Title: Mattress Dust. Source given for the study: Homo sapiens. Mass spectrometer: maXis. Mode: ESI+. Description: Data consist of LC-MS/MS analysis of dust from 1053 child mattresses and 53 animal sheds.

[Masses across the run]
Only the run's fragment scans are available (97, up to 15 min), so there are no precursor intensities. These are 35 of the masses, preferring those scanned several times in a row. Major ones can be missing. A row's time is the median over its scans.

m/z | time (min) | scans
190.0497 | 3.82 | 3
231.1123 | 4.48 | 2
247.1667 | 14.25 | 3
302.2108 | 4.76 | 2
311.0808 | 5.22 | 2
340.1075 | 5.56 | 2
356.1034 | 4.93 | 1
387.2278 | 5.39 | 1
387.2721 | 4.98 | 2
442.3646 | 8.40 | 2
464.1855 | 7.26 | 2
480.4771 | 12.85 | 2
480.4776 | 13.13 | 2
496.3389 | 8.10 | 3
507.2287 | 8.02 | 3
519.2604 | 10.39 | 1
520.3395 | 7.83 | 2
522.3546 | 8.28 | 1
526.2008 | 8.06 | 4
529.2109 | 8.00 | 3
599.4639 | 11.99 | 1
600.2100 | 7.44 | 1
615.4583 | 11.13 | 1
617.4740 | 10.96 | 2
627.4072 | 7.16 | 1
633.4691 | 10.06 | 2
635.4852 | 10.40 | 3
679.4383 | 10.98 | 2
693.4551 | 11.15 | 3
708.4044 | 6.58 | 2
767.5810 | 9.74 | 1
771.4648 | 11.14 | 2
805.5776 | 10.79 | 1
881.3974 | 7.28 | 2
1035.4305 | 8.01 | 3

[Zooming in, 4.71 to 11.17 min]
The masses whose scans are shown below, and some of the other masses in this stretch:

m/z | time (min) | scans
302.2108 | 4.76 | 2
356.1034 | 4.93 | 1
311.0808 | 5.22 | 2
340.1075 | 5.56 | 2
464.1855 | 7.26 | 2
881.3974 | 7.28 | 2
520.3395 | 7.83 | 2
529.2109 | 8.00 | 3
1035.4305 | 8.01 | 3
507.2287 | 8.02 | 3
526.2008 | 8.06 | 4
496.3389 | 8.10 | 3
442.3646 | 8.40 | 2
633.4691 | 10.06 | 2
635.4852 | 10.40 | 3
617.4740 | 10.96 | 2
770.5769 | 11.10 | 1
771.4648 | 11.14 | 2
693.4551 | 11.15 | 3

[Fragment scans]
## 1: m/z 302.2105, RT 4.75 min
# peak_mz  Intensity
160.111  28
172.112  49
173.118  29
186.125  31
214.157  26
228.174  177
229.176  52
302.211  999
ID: Best ion formula, uncertain: C19H28NO2+. This scan alone may not settle the call. (p = 0.74).
Assigned peaks: 302.211 = C19H28NO2+ (precursor) | 228.174 = C16H22N+ loss of C3H6O2 | 214.157 = C15H20N+ loss of C4H8O2 | 172.112 = C12H14N+ | 160.111 = C11H14N+

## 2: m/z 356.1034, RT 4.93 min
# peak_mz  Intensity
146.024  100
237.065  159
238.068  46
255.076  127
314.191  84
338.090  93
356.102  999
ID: [M+H]+ of C21H13N3O3, probably O=c1c2ccccc2nc2n1-c1c(O)cccc1C(O)=Nc1ccccc1-2. (p = 0.75).
Possible structures for C21H13N3O3 [M+H]+ (probability): O=c1c2ccccc2nc2n1-c1c(O)cccc1C(O)=Nc1ccccc1-2: 0.75 | something else: 0.25
Assigned peaks: 356.102 = C21H14N3O3+ (precursor) | 338.090 = C21H12N3O2+ loss of H2O | 237.065 = C14H9N2O2+

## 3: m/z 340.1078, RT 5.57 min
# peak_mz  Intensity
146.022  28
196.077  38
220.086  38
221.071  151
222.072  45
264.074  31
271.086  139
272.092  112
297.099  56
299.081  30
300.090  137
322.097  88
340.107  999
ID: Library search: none. Candidate ion formulas, none certain: C21H14N3O2+ 0.60. Top candidate: [M+H]+ of C21H13N3O2. Assuming C21H14N3O2+: peaks explained: 322.097 C21H12N3O+, 299.081 C19H11N2O2+, 297.099 C20H13N2O+, 271.086 C18H11N2O+, 264.074 C15H10N3O2+, 221.071 C14H9N2O+, 220.086 C14H10N3+, 196.077 C13H10NO+. Losses from the precursor: H2O to 322.097, HNCO to 297.099.

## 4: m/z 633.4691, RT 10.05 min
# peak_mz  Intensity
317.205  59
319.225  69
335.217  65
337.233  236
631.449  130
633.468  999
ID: Best ion formula, uncertain: C36H66NaO7+. This scan alone may not settle the call. (p = 0.69).
Assigned peaks: 633.468 = C36H66NaO7+ (precursor) | 335.217 = C18H32NaO4+ | 317.205 = C18H30NaO3+

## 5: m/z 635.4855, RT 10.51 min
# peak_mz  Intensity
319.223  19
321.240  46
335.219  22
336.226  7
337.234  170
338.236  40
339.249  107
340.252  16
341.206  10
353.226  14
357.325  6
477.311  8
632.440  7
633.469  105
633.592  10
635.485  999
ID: Best ion formula, uncertain: C36H68NaO7+.
Assigned peaks: 635.485 = C36H68NaO7+ (precursor) | 353.226 = C18H34NaO5+

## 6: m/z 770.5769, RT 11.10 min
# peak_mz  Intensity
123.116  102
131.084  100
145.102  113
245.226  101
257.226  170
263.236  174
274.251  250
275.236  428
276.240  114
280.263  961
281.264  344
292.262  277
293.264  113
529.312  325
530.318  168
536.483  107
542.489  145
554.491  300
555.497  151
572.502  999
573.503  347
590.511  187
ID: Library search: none. Formula: undetermined. Losses from the precursor: C6H12O6 to 590.511.

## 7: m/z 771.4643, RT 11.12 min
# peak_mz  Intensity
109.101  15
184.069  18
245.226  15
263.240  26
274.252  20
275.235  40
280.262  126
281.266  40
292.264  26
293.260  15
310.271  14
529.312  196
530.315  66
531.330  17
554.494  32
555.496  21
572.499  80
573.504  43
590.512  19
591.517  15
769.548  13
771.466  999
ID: Best ion formula, uncertain: C42H68NaO11+. This scan alone may not settle the call. (p = 0.73).
Possible structures for C42H68O11 [M+Na]+ (probability): CCC(C(=O)O)C1CCC(C)C(C(C)C(O)C(C)C(=O)C(CC)C2OC3(C=CC(=O)C4(CCC(C)(C5CCC(O)(CC)C(C)O5)O4)O3)C(C)CC2C)O1: 0.26 | CCC(C(=O)O)C1CCC(C)C(C(C)C(O)C(C)C(=O)C(CC)C2OC3(OC4(C=CC3=O)CCC(C)(C3CCC(O)(CC)C(C)O3)O4)C(C)CC2C)O1: 0.14 | something else: 0.60
Assigned peaks: 771.466 = C42H68NaO11+ (precursor) | 263.240 = C18H31O+ | 109.101 = C8H13+

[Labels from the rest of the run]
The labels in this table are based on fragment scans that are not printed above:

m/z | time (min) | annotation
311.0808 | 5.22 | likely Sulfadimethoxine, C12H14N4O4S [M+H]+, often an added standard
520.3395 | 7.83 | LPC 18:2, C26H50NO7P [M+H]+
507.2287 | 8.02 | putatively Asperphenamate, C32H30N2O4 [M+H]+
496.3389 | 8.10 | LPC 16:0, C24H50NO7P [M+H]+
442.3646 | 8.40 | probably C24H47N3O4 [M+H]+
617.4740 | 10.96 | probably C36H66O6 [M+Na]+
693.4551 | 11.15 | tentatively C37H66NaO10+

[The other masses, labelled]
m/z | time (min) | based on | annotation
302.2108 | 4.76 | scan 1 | tentatively C19H28NO2+
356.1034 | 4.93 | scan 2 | likely O=c1c2ccccc2nc2n1-c1c(O)cccc1C(O)=Nc1ccccc1-2, C21H13N3O3 [M+H]+
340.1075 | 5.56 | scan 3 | unknown
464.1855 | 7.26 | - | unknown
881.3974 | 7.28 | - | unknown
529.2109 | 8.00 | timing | probably [M+Na]+ of the molecule that gives 507.2287 (putatively Asperphenamate)
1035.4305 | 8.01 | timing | probably [2M+Na]+ of the molecule that gives 507.2287 (putatively Asperphenamate)
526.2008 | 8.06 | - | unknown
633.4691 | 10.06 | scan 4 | tentatively C36H66NaO7+
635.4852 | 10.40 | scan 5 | tentatively C36H68NaO7+
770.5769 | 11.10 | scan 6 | unknown
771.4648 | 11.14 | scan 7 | tentatively C42H68NaO11+

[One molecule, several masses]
- At 8.02 min, 3 masses probably come from one molecule, putatively Asperphenamate (C32H30N2O4): 507.2287 [M+H]+, 529.2109 [M+Na]+ and 1035.4305 [2M+Na]+.